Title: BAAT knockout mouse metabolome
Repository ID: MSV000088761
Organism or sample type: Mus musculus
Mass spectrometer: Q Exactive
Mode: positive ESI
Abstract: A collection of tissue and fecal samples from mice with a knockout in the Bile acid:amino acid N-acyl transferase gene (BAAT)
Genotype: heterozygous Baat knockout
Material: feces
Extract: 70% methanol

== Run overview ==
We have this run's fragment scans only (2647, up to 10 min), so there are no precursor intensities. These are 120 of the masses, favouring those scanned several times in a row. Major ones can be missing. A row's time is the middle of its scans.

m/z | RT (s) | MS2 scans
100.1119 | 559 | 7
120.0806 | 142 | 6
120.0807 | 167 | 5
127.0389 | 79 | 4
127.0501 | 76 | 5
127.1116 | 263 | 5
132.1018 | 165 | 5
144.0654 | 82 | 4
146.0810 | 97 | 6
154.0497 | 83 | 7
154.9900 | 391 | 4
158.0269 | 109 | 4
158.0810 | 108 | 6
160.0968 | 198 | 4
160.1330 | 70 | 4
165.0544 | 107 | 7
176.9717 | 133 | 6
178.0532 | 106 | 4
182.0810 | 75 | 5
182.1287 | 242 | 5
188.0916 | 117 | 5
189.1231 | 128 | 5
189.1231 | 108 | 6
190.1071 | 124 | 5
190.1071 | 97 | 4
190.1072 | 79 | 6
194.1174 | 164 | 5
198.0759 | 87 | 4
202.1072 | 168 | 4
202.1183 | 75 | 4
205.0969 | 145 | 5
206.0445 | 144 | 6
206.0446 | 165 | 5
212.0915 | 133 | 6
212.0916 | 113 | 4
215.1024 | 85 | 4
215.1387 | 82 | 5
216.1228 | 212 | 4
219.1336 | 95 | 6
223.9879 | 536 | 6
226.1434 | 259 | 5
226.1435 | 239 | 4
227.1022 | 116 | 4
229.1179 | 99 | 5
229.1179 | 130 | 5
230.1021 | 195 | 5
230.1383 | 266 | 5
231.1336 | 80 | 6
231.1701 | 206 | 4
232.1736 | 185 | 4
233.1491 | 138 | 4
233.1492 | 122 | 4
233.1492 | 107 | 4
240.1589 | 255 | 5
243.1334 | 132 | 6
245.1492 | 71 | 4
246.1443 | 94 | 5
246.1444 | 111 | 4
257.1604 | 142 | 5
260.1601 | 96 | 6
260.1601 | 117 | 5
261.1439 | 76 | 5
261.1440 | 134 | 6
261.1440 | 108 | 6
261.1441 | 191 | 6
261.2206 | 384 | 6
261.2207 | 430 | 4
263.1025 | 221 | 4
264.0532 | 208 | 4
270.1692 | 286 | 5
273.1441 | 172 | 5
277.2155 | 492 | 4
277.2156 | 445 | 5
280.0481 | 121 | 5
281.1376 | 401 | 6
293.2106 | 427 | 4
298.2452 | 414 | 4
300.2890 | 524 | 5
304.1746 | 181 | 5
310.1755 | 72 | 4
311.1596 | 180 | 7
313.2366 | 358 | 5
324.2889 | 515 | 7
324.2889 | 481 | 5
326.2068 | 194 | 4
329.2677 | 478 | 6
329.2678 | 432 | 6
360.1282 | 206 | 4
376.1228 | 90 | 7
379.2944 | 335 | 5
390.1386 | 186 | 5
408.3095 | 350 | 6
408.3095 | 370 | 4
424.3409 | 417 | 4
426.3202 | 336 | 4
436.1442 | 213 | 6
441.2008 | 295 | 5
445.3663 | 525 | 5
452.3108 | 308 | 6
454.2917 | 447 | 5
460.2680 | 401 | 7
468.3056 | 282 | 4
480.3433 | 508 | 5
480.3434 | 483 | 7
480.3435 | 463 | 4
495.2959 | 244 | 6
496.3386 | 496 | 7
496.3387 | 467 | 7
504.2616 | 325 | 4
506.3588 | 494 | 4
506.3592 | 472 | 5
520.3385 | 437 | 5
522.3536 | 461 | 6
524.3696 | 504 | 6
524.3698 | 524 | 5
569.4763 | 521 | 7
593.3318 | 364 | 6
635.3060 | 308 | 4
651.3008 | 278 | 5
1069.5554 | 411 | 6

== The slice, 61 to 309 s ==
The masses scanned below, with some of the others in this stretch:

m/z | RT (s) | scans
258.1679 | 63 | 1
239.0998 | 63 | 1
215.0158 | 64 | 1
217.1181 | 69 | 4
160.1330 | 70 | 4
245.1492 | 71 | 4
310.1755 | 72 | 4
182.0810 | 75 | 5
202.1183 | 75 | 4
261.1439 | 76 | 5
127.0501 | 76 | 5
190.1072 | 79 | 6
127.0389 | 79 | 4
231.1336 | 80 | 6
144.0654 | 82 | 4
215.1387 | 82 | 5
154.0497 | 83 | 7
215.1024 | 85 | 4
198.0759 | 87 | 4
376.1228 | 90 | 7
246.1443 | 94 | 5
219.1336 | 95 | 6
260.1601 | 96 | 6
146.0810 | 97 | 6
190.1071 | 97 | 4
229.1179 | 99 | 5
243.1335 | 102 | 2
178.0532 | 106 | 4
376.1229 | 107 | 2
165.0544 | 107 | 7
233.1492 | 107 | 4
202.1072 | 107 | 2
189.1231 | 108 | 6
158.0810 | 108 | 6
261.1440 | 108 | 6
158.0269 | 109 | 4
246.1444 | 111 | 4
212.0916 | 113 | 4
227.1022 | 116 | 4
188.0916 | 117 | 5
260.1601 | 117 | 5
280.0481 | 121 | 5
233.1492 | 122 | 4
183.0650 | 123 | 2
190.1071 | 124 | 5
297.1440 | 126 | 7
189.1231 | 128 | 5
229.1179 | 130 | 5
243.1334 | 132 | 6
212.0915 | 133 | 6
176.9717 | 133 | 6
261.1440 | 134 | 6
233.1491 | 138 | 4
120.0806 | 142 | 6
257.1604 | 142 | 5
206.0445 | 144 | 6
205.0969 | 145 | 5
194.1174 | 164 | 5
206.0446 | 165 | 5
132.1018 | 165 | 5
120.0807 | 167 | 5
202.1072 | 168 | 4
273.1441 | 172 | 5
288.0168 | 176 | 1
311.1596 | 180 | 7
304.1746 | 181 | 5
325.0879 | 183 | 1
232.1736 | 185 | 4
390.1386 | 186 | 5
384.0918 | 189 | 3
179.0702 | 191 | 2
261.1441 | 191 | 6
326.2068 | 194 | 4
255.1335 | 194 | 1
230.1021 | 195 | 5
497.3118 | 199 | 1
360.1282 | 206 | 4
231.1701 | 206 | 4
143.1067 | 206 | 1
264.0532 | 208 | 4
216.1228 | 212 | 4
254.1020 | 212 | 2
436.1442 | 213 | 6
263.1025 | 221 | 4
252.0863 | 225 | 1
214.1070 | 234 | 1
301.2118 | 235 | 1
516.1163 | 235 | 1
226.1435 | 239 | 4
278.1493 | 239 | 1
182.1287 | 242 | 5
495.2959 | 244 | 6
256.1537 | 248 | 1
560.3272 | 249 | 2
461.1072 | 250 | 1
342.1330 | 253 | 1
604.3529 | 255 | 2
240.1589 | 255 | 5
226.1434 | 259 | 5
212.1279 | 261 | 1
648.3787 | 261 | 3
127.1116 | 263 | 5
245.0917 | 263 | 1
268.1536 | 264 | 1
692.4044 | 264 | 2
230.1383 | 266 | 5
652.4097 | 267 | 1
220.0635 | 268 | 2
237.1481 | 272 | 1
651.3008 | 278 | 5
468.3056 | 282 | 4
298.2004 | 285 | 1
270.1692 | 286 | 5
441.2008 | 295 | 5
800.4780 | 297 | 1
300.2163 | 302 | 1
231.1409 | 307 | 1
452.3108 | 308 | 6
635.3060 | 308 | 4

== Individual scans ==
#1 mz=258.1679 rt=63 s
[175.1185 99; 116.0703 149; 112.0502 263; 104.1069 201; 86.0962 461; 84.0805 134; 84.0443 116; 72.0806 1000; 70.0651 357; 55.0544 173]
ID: Fragments with one fitting formula: 116.0703 C5H10NO2+, 104.1069 C5H14NO+, 86.0962 C5H12N+, 84.0805 C5H10N+, 84.0443 C4H6NO+, 72.0806 C4H10N+, 70.0651 C4H8N+, 55.0544 C4H7+. No confident formula. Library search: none.

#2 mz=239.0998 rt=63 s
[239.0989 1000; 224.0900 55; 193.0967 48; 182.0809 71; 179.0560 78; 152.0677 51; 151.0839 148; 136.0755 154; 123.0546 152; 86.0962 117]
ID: Ion C9H16N2NaO4+, likely [M+Na]+ of C9H16N2O4; structure open. Likely class: Carboxylic acids and derivatives. This ion alone may not settle the call.
Peaks: 239.0989: precursor; 182.0809: C9H12NO3+; 152.0677: C6H11NNaO2+ (C3H5NO2 lost); 151.0839: C6H12N2NaO+ (C3H4O3 lost); 136.0755: C8H10NO+; 123.0546: C6H7N2O+; 86.0962: C5H12N+

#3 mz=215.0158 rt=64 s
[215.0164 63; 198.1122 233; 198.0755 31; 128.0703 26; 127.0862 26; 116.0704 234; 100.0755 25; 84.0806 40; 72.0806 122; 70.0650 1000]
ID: No confident formula. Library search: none.

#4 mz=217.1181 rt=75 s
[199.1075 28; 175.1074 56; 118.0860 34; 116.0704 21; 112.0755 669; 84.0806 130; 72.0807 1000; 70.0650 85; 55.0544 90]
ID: The ion is C9H17N2O4+.
Peaks: 175.1074: C7H15N2O3+ (C2H2O lost); 112.0755: C6H10NO+; 84.0806: C5H10N+; 72.0807: C4H10N+; 70.0650: C4H8N+; 55.0544: C4H7+

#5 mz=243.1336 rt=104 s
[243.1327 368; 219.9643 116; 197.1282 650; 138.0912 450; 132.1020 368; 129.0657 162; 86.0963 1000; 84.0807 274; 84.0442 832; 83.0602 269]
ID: Level 3: related to the [M+H]+ ion of Pyroglutamylvaline, CC(C)C(NC(=O)C1CCC(=O)N1)C(=O)O, with +CH2 (+14.0157 Da). Likely C11H18N2O4, observed as [M+H]+. The formula is firmer than the structure.
Peaks: 243.1327: precursor; 197.1282: C10H17N2O2+ (CH2O2 lost); 138.0912: C8H12NO+; 132.1020: C6H14NO2+; 86.0963: C5H12N+; 84.0807: C5H10N+; 84.0442: C4H6NO+

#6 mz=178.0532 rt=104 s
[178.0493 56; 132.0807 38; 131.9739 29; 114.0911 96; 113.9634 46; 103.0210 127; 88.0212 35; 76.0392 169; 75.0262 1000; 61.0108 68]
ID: Ion C6H12NO3S+, likely [M+H]+ of C6H11NO3S; structure open. Likely class: Carboxylic acids and derivatives.
Possible structures for C6H11NO3S [M+H]+ (probability): 2-(3-methylsulfanylpropanoylamino)acetic acid, CSCCC(=O)NCC(=O)O (in silico), p=20%; something else, p=80%
Peaks: 114.0911: C6H12NO+ (O2S lost); 103.0210: C4H7OS+ (C2H5NO2 lost); 76.0392: C2H6NO2+; 75.0262: C3H7S+; 61.0108: C2H5S+

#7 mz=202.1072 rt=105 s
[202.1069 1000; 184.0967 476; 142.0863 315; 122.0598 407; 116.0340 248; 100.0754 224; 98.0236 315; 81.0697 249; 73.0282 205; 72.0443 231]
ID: The ion is C9H16NO4+.
Peaks: 202.1069: precursor; 184.0967: C9H14NO3+ (H2O lost); 142.0863: C7H12NO2+ (C2H4O2 lost); 122.0598: C7H8NO+; 116.0340: C4H6NO3+ (C5H10O lost); 100.0754: C5H10NO+; 98.0236: C4H4NO2+; 81.0697: C6H9+; 73.0282: C3H5O2+; 72.0443: C3H6NO+

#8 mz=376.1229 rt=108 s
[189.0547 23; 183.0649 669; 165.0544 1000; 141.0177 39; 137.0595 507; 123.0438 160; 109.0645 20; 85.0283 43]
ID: Ion C15H22NO10+, likely [M+NH4]+ of C15H18O10; structure open. Likely class: Organooxygen compounds.
Possible structures for C15H18O10 [M+NH4]+ (probability): O=C(O)CCc1cc(O)cc(OC2OC(C(=O)O)C(O)C(O)C2O)c1, p=8%; O=C(CCc1cc(O)cc(O)c1)OC1OC(C(=O)O)C(O)C(O)C1O (in silico), p=3%; something else, p=89%
Peaks: 183.0649: C9H11O4+; 165.0544: C9H9O3+; 137.0595: C8H9O2+; 123.0438: C7H7O2+; 85.0283: C4H5O2+

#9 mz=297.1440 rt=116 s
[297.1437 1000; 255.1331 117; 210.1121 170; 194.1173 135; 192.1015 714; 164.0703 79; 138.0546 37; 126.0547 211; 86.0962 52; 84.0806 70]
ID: Ion C14H21N2O5+, likely [M+H]+ of C14H20N2O5; structure open. Likely class: Carboxylic acids and derivatives.
Possible structures for C14H20N2O5 [M+H]+ (probability): CC(=O)NC(CCCCn1cc(O)c(=O)cc1C)C(=O)O (in silico), p=7%; CC(=O)NC(CCCCn1ccc(=O)c(O)c1C)C(=O)O (in silico), p=5%; CC(=O)NC(CCCCNCC(=O)c1ccco1)C(=O)O (in silico), p=4%; something else, p=84%
Peaks: 297.1437: precursor; 255.1331: C12H19N2O4+ (C2H2O lost); 210.1121: C11H16NO3+ (C3H5NO2 lost); 194.1173: C11H16NO2+; 192.1015: C11H14NO2+; 164.0703: C9H10NO2+; 138.0546: C7H8NO2+; 126.0547: C6H8NO2+; 86.0962: C5H12N+; 84.0806: C5H10N+

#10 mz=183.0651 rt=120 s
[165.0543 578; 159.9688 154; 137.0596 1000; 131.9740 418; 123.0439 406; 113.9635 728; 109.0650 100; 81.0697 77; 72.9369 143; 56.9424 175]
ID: Ion C9H11O4+, likely [M+H]+ of C9H10O4; structure open.
Possible structures for C9H10O4 [M+H]+ (probability): 3,5-Dihydroxyphenylpropionoic acid, O=C(O)CCc1cc(O)cc(O)c1, p=49%; Dictyofuran A, Cc1cc2c(o1)CC(O)C(O)C2=O, p=4%; something else, p=47%
Peaks: 165.0543: C9H9O3+ (H2O lost); 137.0596: C8H9O2+ (CH2O2 lost); 123.0439: C7H7O2+ (C2H4O2 lost); 109.0650: C7H9O+ (C2H2O3 lost); 81.0697: C6H9+

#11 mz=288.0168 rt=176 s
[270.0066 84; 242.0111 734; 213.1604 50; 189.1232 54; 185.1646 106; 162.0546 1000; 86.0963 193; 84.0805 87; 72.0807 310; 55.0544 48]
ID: Ion C10H10NO7S+, likely [M+H]+ of C10H9NO7S; structure open.
Possible structures for C10H9NO7S [M+H]+ (probability): O=C(O)CC1C(=O)Nc2ccc(OS(=O)(=O)O)cc21 (in silico), p=14%; something else, p=86%
Peaks: 270.0066: C10H8NO6S+ (H2O lost); 242.0111: C9H8NO5S+ (CH2O2 lost); 162.0546: C9H8NO2+; 55.0544: C4H7+

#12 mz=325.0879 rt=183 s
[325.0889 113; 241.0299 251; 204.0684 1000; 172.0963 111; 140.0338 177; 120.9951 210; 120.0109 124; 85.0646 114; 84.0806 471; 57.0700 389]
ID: Ion C11H21N2O5S2+, likely [M+H]+ of C11H20N2O5S2; structure open. Likely class: Carboxylic acids and derivatives.
Possible structures for C11H20N2O5S2 [M+H]+ (probability): CCCCC(=O)NC(CSSCC(N)C(=O)O)C(=O)O (in silico), p=21%; something else, p=79%
Peaks: 325.0889: precursor; 241.0299: C6H13N2O4S2+ (C5H8O lost); 204.0684: C8H14NO3S+; 172.0963: C8H14NO3+; 140.0338: C6H6NO3+; 120.9951: C3H5O3S+; 120.0109: C3H6NO2S+; 85.0646: C5H9O+; 84.0806: C5H10N+; 57.0700: C4H9+

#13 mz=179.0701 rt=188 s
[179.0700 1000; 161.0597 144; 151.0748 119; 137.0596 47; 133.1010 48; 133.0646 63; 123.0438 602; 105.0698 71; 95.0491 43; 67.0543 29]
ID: The ion is C10H11O3+.
Peaks: 179.0700: precursor; 161.0597: C10H9O2+ (H2O lost); 151.0748: C9H11O2+ (CO lost); 137.0596: C8H9O2+ (C2H2O lost); 133.0646: C9H9O+ (CH2O2 lost); 123.0438: C7H7O2+ (C3H4O lost); 105.0698: C8H9+ (C2H2O3 lost); 95.0491: C6H7O+ (C4H4O2 lost); 67.0543: C5H7+

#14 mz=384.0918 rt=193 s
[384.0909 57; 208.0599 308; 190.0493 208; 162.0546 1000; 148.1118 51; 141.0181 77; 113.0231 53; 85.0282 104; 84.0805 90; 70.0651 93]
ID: The ion is C16H18NO10+. Likely class: Organooxygen compounds.
Peaks: 384.0909: precursor; 208.0599: C10H10NO4+; 190.0493: C10H8NO3+; 162.0546: C9H8NO2+; 148.1118: C10H14N+; 141.0181: C6H5O4+; 113.0231: C5H5O3+; 85.0282: C4H5O2+; 84.0805: C5H10N+; 70.0651: C4H8N+

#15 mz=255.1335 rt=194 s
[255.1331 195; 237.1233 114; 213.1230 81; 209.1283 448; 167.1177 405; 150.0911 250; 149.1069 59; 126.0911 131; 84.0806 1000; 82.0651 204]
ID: The ion is C12H19N2O4+. Possibly formed in the source.
Peaks: 255.1331: precursor; 237.1233: C12H17N2O3+ (H2O lost); 213.1230: C10H17N2O3+ (C2H2O lost); 209.1283: C11H17N2O2+ (CH2O2 lost); 167.1177: C9H15N2O+ (C3H4O3 lost); 150.0911: C9H12NO+; 149.1069: C9H13N2+; 126.0911: C7H12NO+; 84.0806: C5H10N+; 82.0651: C5H8N+

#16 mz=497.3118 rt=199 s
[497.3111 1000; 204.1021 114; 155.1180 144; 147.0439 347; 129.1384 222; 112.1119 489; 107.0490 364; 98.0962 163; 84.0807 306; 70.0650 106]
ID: Ion C28H41N4O4+, likely [M+H]+ of C28H40N4O4; structure open.
Possible structures for C28H40N4O4 [M+H]+ (probability): O=C1CC(c2ccc(O)cc2)NCCCNCCCCN(C(=O)CCc2ccc(O)cc2)CCCN1 (in silico), p=20%; something else, p=80%
Peaks: 497.3111: precursor; 204.1021: C12H14NO2+; 155.1180: C8H15N2O+; 147.0439: C9H7O2+; 129.1384: C7H17N2+; 112.1119: C7H14N+; 107.0490: C7H7O+; 98.0962: C6H12N+; 84.0807: C5H10N+; 70.0650: C4H8N+

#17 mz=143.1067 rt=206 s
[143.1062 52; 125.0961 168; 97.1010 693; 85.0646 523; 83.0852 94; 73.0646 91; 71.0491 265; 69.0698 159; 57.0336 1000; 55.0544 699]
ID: The ion is C8H15O2+.
Possible structures (probability): 5,6-dihydroxyoctan-3-one, CCC(=O)CC(O)C(O)CC as [M+H-H2O]+, p=21%; 3,6-Octanedione, CCC(=O)CCC(=O)CC as [M+H]+, p=10%; 2-methyl-5-oxoheptanal, CCC(=O)CCC(C)C=O as [M+H]+, p=4%; something else, p=65%
Peaks: 143.1062: precursor; 125.0961: C8H13O+ (H2O lost); 97.1010: C7H13+ (CH2O2 lost); 85.0646: C5H9O+ (C3H6O lost); 83.0852: C6H11+ (C2H4O2 lost); 73.0646: C4H9O+ (C4H6O lost); 71.0491: C4H7O+ (C4H8O lost); 69.0698: C5H9+ (C3H6O2 lost); 57.0336: C3H5O+ (C5H10O lost); 55.0544: C4H7+ (C4H8O2 lost)

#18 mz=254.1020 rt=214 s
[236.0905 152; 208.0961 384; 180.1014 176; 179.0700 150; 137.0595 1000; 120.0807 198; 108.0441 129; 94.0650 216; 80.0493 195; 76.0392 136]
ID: Ion C12H16NO5+, likely [M+H]+ of C12H15NO5; structure open.
Peaks: 236.0905: C12H14NO4+ (H2O lost); 208.0961: C11H14NO3+ (CH2O2 lost); 180.1014: C10H14NO2+ (C2H2O3 lost); 179.0700: C10H11O3+ (C2H5NO2 lost); 137.0595: C8H9O2+; 120.0807: C8H10N+; 108.0441: C6H6NO+; 94.0650: C6H8N+; 80.0493: C5H6N+; 76.0392: C2H6NO2+

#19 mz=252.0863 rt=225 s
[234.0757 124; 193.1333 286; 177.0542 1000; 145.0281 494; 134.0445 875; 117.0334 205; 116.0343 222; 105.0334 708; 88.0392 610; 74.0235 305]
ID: Ion C12H14NO5+, likely [M+H]+ of C12H13NO5; structure open.
Possible structures for C12H13NO5 [M+H]+ (probability): N-feruloylglycine, COc1cc(C=CC(=O)NCC(=O)O)ccc1O, p=21%; Phenylacetylaspartic acid, O=C(O)CC(NC(=O)Cc1ccccc1)C(=O)O, p=14%; COc1cc(C=CC(=O)O)ccc1OC(=O)CN (in silico), p=4%; something else, p=61%
Peaks: 234.0757: C12H12NO4+ (H2O lost); 177.0542: C10H9O3+ (C2H5NO2 lost); 145.0281: C9H5O2+; 134.0445: C4H8NO4+; 117.0334: C8H5O+; 116.0343: C4H6NO3+; 105.0334: C7H5O+; 88.0392: C3H6NO2+; 74.0235: C2H4NO2+

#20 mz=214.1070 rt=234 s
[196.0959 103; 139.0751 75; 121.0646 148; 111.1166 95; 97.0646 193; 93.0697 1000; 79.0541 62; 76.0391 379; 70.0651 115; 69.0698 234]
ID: Ion C10H16NO4+, likely [M+H]+ of C10H15NO4; structure open.
Peaks: 196.0959: C10H14NO3+ (H2O lost); 139.0751: C8H11O2+ (C2H5NO2 lost); 121.0646: C8H9O+ (C2H7NO3 lost); 111.1166: C8H15+; 97.0646: C6H9O+; 93.0697: C7H9+; 79.0541: C6H7+; 76.0391: C2H6NO2+; 70.0651: C4H8N+; 69.0698: C5H9+

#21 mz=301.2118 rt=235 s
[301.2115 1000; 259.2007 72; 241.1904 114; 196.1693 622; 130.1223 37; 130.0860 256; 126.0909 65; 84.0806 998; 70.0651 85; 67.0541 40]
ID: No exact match. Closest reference: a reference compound, CCC=CCCCNCCCCC(NC(C)=O)C(=O)O ([M+H]+ 285.2173), shifted by +15.9949 (+O). Formula C15H28N2O4, [M+H]+. The link is tentative.
Peaks: 301.2115: precursor; 259.2007: C13H27N2O3+ (C2H2O lost); 241.1904: C13H25N2O2+ (C2H4O2 lost); 196.1693: C12H22NO+; 130.1223: C7H16NO+; 130.0860: C6H12NO2+; 126.0909: C7H12NO+; 84.0806: C5H10N+

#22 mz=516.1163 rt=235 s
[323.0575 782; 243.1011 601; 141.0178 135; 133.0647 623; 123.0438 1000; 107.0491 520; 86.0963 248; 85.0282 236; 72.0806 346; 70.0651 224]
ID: The ion is C21H26NO12S+.
Peaks: 323.0575: C15H15O6S+; 243.1011: C15H15O3+; 141.0178: C6H5O4+; 133.0647: C9H9O+; 123.0438: C7H7O2+; 107.0491: C7H7O+; 85.0282: C4H5O2+

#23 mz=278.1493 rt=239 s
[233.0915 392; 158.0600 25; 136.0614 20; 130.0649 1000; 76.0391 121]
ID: Ion C14H20N3O3+, likely [M+NH4]+ of C14H16N2O3; structure open.
Peaks: 233.0915: C12H13N2O3+ (C2H7N lost); 130.0649: C9H8N+; 76.0391: C2H6NO2+

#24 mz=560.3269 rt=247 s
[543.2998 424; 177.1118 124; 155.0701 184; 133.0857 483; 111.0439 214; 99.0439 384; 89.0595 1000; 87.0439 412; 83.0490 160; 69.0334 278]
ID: Ion C24H50NO13+, likely [M+NH4]+ of C24H46O13; structure open.
Peaks: 543.2998: C24H47O13+ (NH3 lost); 177.1118: C8H17O4+; 155.0701: C8H11O3+; 133.0857: C6H13O3+; 111.0439: C6H7O2+; 99.0439: C5H7O2+; 89.0595: C4H9O2+; 87.0439: C4H7O2+; 83.0490: C5H7O+; 69.0334: C4H5O+

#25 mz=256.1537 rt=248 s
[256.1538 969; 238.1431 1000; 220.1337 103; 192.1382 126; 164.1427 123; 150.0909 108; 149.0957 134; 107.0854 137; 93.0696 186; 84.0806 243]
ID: Ion C13H22NO4+, likely [M+H]+ of C13H21NO4; structure open.
Peaks: 256.1538: precursor; 238.1431: C13H20NO3+ (H2O lost); 220.1337: C13H18NO2+ (2 H2O lost); 192.1382: C12H18NO+ (CH2O2 + H2O lost); 164.1427: C11H18N+ (C2H4O4 lost); 150.0909: C9H12NO+; 149.0957: C10H13O+; 107.0854: C8H11+; 93.0696: C7H9+; 84.0806: C5H10N+

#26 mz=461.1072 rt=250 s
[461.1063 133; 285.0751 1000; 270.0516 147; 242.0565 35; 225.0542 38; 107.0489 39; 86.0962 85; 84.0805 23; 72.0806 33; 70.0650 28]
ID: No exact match. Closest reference: 6-[5,7-dihydroxy-2-(4-hydroxy-3-methoxyphenyl)-4-oxochromen-3-yl]oxy-3,4,5-trihydroxyoxane-2-carboxylic acid, COc1cc(-c2oc3cc(O)cc(O)c3c(=O)c2OC2OC(C(=O)O)C(O)C(O)C2O)ccc1O ([M+H]+ 493.0977), shifted by -31.9898 (-O2). Likely C22H20O11, observed as [M+H]+. Treat the relationship as a lead only.
Peaks: 461.1063: precursor; 285.0751: C16H13O5+; 270.0516: C15H10O5+•; 225.0542: C14H9O3+

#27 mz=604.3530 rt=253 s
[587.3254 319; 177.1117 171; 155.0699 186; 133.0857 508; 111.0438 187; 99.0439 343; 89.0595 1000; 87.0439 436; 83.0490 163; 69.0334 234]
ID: Ion C26H54NO14+, likely [M+NH4]+ of C26H50O14; structure open.
Peaks: 587.3254: C26H51O14+ (NH3 lost); 177.1117: C8H17O4+; 155.0699: C8H11O3+; 133.0857: C6H13O3+; 111.0438: C6H7O2+; 99.0439: C5H7O2+; 89.0595: C4H9O2+; 87.0439: C4H7O2+; 83.0490: C5H7O+; 69.0334: C4H5O+

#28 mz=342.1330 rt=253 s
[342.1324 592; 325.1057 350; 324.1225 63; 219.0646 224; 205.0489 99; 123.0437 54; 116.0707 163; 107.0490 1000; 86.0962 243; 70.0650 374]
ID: Tentative composition C19H20NO5+.
Peaks: 342.1324: precursor; 325.1057: C19H17O5+ (NH3 lost); 324.1225: C19H18NO4+ (H2O lost); 219.0646: C12H11O4+; 205.0489: C11H9O4+; 123.0437: C7H7O2+; 116.0707: C5H10NO2+; 107.0490: C7H7O+; 86.0962: C5H12N+; 70.0650: C4H8N+

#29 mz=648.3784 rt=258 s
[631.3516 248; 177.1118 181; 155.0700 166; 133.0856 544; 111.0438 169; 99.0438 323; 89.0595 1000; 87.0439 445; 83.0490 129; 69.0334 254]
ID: Ion C28H58NO15+, likely [M+NH4]+ of C28H54O15; structure open.
Possible structures for C28H54O15 [M+NH4]+ (probability): OCCOCCOCCOCCOCCOCCOC1COC2C(OCCOCCOCCOCCOCCO)COC12 (in silico), p=14%; something else, p=86%
Peaks: 631.3516: C28H55O15+ (NH3 lost); 177.1118: C8H17O4+; 155.0700: C8H11O3+; 133.0856: C6H13O3+; 111.0438: C6H7O2+; 99.0438: C5H7O2+; 89.0595: C4H9O2+; 87.0439: C4H7O2+; 83.0490: C5H7O+; 69.0334: C4H5O+

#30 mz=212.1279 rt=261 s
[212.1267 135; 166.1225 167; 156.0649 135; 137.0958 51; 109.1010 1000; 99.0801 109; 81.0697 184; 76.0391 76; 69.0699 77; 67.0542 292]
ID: The ion is C11H18NO3+. Likely class: Carboxylic acids and derivatives.
Peaks: 212.1267: precursor; 166.1225: C10H16NO+ (CH2O2 lost); 156.0649: C7H10NO3+ (C4H8 lost); 137.0958: C9H13O+ (C2H5NO2 lost); 109.1010: C8H13+; 99.0801: C6H11O+; 81.0697: C6H9+; 76.0391: C2H6NO2+; 69.0699: C5H9+; 67.0542: C5H7+

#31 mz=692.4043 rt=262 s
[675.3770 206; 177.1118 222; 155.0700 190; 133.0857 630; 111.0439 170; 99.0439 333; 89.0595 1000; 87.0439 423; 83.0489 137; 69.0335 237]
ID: Ion C30H62NO16+, likely [M+NH4]+ of C30H58O16; structure open.
Peaks: 675.3770: C30H59O16+ (NH3 lost); 177.1118: C8H17O4+; 155.0700: C8H11O3+; 133.0857: C6H13O3+; 111.0439: C6H7O2+; 99.0439: C5H7O2+; 89.0595: C4H9O2+; 87.0439: C4H7O2+; 83.0489: C5H7O+; 69.0335: C4H5O+

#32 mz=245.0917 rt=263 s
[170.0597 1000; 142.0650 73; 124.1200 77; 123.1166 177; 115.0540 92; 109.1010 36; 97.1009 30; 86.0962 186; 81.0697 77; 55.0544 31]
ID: Ion C13H13N2O3+, likely [M+H]+ of C13H12N2O3; structure open.
Possible structures for C13H12N2O3 [M+H]+ (probability): 2-[3-(1H-indol-2-yl)prop-2-enoylamino]acetic acid, O=C(O)CNC(=O)C=Cc1cc2ccccc2[nH]1, p=14%; Indolyl-3-acryloylglycine, O=C(O)CNC(=O)C=Cc1c[nH]c2ccccc12, p=11%; something else, p=75%
Peaks: 170.0597: C11H8NO+ (C2H5NO2 lost); 142.0650: C10H8N+; 115.0540: C9H7+; 81.0697: C6H9+

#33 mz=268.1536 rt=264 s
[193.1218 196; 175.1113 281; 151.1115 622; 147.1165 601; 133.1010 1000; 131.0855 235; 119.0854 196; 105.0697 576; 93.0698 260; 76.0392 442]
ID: Ion C14H22NO4+, likely [M+H]+ of C14H21NO4; structure open. Likely class: Carboxylic acids and derivatives.
Possible structures for C14H21NO4 [M+H]+ (probability): CCC=CCC1C(=O)CCC1CC(=O)NCC(=O)O (in silico), p=20%; something else, p=80%
Peaks: 193.1218: C12H17O2+ (C2H5NO2 lost); 175.1113: C12H15O+ (C2H7NO3 lost); 151.1115: C10H15O+; 147.1165: C11H15+; 133.1010: C10H13+; 131.0855: C10H11+; 119.0854: C9H11+; 105.0697: C8H9+; 93.0698: C7H9+; 76.0392: C2H6NO2+

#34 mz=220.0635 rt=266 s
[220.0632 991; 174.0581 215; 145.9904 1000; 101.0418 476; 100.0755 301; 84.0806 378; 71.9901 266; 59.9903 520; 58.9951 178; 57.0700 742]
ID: Ion C8H14NO4S+, likely [M+H]+ of C8H13NO4S; structure open.
Peaks: 220.0632: precursor; 174.0581: C7H12NO2S+ (CH2O2 lost); 145.9904: C4H4NO3S+ (C4H10O lost); 101.0418: C5H9S+; 100.0755: C5H10NO+; 84.0806: C5H10N+; 71.9901: C2H2NS+; 59.9903: CH2NS+; 58.9951: C2H3S+; 57.0700: C4H9+

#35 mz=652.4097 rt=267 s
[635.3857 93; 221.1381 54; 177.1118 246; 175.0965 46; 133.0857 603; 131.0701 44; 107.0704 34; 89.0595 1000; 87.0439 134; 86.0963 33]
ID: Tentative: HO-PEG14-OH (C28H58O15, [M+NH4]+), OCCOCCOCCOCCOCCOCCOCCOCCOCCOCCOCCOCCOCCOCCO, or a close isomer.
Peaks: 635.3857: C28H59O15+ (NH3 lost); 221.1381: C10H21O5+; 177.1118: C8H17O4+; 175.0965: C8H15O4+; 133.0857: C6H13O3+; 131.0701: C6H11O3+; 89.0595: C4H9O2+; 87.0439: C4H7O2+

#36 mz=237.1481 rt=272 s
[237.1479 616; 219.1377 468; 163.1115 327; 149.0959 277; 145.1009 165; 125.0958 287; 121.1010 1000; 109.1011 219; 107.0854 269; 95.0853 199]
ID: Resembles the [M+H]+ spectrum of FA 18:4;O (m/z 293.2111); the precursor differs by -C4H8. So [M+H]+ of C14H20O3. The formula is firmer than the structure.
Peaks: 237.1479: precursor; 219.1377: C14H19O2+ (H2O lost); 163.1115: C11H15O+ (C3H6O2 lost); 149.0959: C10H13O+ (C4H8O2 lost); 145.1009: C11H13+ (C3H8O3 lost); 125.0958: C8H13O+; 121.1010: C9H13+; 109.1011: C8H13+; 107.0854: C8H11+; 95.0853: C7H11+

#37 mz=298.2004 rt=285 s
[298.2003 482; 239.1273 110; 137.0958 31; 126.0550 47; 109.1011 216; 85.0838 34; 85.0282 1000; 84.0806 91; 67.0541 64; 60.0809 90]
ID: acylcarnitine; CAR 9:2; C16H27NO4; [M+H]+.
Peaks: 298.2003: precursor; 239.1273: C13H19O4+ (C3H9N lost); 126.0550: C6H8NO2+; 109.1011: C8H13+; 85.0282: C4H5O2+; 84.0806: C5H10N+; 67.0541: C5H7+; 60.0809: C3H10N+

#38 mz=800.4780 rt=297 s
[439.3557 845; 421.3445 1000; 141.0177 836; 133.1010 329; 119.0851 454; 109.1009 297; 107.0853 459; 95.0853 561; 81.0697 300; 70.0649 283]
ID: The ion is C41H70NO14+.
Peaks: 439.3557: C30H47O2+; 421.3445: C30H45O+; 141.0177: C6H5O4+; 133.1010: C10H13+; 119.0851: C9H11+; 109.1009: C8H13+; 107.0853: C8H11+; 95.0853: C7H11+; 81.0697: C6H9+

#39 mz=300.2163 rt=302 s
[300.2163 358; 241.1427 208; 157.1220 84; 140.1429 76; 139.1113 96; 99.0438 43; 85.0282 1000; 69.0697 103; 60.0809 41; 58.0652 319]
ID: CAR 9:1, C16H29NO4, [M+H]+; acylcarnitine by its class-specific fragments.
Peaks: 300.2163: precursor; 241.1427: C13H21O4+ (C3H9N lost); 157.1220: C9H17O2+; 140.1429: C9H18N+; 139.1113: C9H15O+; 99.0438: C5H7O2+; 85.0282: C4H5O2+; 69.0697: C5H9+; 60.0809: C3H10N+; 58.0652: C3H8N+

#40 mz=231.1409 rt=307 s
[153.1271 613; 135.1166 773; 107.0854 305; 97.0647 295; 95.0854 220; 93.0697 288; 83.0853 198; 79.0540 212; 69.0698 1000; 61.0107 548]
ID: The ion is C12H23O2S+.
Peaks: 153.1271: C10H17O+ (C2H6OS lost); 135.1166: C10H15+; 107.0854: C8H11+; 97.0647: C6H9O+; 95.0854: C7H11+; 93.0697: C7H9+; 83.0853: C6H11+; 79.0540: C6H7+; 69.0698: C5H9+; 61.0107: C2H5S+

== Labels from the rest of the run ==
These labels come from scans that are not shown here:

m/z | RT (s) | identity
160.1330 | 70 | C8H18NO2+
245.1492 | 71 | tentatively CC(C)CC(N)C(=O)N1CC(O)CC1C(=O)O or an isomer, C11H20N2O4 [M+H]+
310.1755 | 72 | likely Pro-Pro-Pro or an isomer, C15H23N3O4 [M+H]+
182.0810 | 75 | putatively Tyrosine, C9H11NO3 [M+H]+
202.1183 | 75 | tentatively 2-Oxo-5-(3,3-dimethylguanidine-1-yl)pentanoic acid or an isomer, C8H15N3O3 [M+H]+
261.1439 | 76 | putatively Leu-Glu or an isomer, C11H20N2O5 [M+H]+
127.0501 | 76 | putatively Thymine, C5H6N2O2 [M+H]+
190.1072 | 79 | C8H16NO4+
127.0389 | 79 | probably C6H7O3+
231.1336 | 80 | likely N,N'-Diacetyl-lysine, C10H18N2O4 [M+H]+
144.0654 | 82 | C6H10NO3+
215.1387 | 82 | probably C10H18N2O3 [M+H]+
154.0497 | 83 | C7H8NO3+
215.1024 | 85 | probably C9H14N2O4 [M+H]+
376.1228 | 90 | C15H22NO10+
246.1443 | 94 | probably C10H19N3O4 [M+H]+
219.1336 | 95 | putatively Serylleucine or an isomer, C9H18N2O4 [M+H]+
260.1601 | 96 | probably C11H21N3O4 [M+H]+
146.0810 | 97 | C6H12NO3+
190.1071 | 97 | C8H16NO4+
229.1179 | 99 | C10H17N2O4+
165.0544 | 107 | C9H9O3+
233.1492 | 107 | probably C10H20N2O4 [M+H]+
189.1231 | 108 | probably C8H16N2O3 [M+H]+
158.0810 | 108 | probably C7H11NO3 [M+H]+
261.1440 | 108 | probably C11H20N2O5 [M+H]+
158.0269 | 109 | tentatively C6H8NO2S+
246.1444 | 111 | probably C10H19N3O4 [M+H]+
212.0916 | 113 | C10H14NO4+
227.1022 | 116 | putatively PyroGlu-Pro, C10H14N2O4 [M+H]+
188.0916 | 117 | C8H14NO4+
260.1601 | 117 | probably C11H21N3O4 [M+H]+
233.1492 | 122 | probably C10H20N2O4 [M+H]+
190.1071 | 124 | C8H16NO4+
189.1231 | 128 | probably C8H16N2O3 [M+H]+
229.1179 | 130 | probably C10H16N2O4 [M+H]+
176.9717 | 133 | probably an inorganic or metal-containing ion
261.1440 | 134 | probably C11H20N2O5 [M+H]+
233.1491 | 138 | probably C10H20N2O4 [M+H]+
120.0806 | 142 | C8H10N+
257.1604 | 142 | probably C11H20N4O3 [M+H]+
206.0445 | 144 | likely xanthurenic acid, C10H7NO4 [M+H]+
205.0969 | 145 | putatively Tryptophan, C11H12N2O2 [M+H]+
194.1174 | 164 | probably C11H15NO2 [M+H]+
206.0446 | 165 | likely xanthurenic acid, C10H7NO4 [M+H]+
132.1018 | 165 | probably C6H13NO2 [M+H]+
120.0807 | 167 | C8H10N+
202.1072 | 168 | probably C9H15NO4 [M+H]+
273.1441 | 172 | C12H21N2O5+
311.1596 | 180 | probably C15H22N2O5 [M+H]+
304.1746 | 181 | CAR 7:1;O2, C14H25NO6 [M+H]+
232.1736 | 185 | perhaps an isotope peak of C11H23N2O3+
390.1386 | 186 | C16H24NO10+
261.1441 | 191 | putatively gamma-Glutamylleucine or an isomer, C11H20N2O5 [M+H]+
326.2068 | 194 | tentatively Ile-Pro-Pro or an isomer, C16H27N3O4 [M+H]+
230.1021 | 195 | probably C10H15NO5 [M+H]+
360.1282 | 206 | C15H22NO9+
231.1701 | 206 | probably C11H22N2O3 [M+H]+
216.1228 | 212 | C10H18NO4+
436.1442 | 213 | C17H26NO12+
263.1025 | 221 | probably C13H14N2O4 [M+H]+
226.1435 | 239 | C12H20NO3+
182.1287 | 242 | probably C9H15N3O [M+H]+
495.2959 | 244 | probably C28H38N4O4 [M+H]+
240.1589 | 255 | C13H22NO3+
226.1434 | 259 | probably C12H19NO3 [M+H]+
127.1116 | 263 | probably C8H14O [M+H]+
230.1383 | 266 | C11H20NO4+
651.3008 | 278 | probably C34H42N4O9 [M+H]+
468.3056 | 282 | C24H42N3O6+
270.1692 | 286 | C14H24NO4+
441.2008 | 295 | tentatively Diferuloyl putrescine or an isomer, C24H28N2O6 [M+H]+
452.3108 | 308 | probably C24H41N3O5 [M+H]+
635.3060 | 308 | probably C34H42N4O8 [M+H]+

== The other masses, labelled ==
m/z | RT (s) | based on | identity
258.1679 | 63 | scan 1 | unknown
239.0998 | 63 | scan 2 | probably C9H16N2O4 [M+Na]+
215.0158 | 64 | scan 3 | unknown
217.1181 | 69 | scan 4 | C9H17N2O4+
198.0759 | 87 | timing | probably [M+H-NH3]+ of the molecule that gives 215.1024 (C9H14N2O4)
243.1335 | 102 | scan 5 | probably C11H18N2O4 [M+H]+
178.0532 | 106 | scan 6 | probably C6H11NO3S [M+H]+
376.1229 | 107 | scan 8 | probably C15H18O10 [M+NH4]+
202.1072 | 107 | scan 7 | C9H16NO4+
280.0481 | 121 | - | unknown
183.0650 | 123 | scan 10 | probably C9H10O4 [M+H]+
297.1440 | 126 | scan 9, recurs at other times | probably C14H20N2O5 [M+H]+ (perhaps background, or a peak's tail)
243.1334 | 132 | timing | probably [M+H-H2O]+ of the molecule that gives 261.1440 (C11H20N2O5)
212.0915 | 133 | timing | probably [M+H-NH3]+ of the molecule that gives 229.1179 (C10H16N2O4)
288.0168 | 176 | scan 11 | probably C10H9NO7S [M+H]+
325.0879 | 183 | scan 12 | probably C11H20N2O5S2 [M+H]+
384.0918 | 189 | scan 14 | C16H18NO10+
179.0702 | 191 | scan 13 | C10H11O3+
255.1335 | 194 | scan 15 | C12H19N2O4+
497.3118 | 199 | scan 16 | probably C28H40N4O4 [M+H]+
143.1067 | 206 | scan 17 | C8H15O2+
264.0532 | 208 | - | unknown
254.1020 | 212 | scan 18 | probably C12H15NO5 [M+H]+
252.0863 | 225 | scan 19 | probably C12H13NO5 [M+H]+
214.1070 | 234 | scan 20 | probably C10H15NO4 [M+H]+
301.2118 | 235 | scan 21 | probably C15H28N2O4 [M+H]+
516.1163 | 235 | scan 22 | C21H26NO12S+
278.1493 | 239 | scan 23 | probably C14H16N2O3 [M+NH4]+
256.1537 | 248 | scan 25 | probably C13H21NO4 [M+H]+
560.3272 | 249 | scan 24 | probably C24H46O13 [M+NH4]+, in a PEG-type series, so probably a contaminant
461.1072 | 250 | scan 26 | probably C22H20O11 [M+H]+
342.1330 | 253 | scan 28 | tentatively C19H20NO5+
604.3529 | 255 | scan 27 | probably C26H50O14 [M+NH4]+, in a PEG-type series, so probably a contaminant
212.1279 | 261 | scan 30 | C11H18NO3+
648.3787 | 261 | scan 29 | probably C28H54O15 [M+NH4]+, in a PEG-type series, so probably a contaminant
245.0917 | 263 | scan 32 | probably C13H12N2O3 [M+H]+
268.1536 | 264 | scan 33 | probably C14H21NO4 [M+H]+
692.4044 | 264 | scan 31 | probably C30H58O16 [M+NH4]+, in a PEG-type series, so probably a contaminant
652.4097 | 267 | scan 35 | tentatively HO-PEG14-OH or an isomer, C28H58O15 [M+NH4]+, usually a lab contaminant
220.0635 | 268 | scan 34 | probably C8H13NO4S [M+H]+
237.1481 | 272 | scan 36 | probably C14H20O3 [M+H]+
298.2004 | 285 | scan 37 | CAR 9:2, C16H27NO4 [M+H]+
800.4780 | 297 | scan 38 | C41H70NO14+
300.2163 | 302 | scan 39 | CAR 9:1, C16H29NO4 [M+H]+
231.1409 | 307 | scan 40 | C12H23O2S+

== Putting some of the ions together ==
- At 85 s, 2 masses probably come from one molecule, C9H14N2O4: 215.1024 [M+H]+ and 198.0759 [M+H-NH3]+.
- At 130 s, 2 masses probably come from one molecule, C10H16N2O4: 229.1179 [M+H]+ and 212.0915 [M+H-NH3]+.
- At 134 s, 2 masses probably come from one molecule, C11H20N2O5: 261.1440 [M+H]+ and 243.1334 [M+H-H2O]+.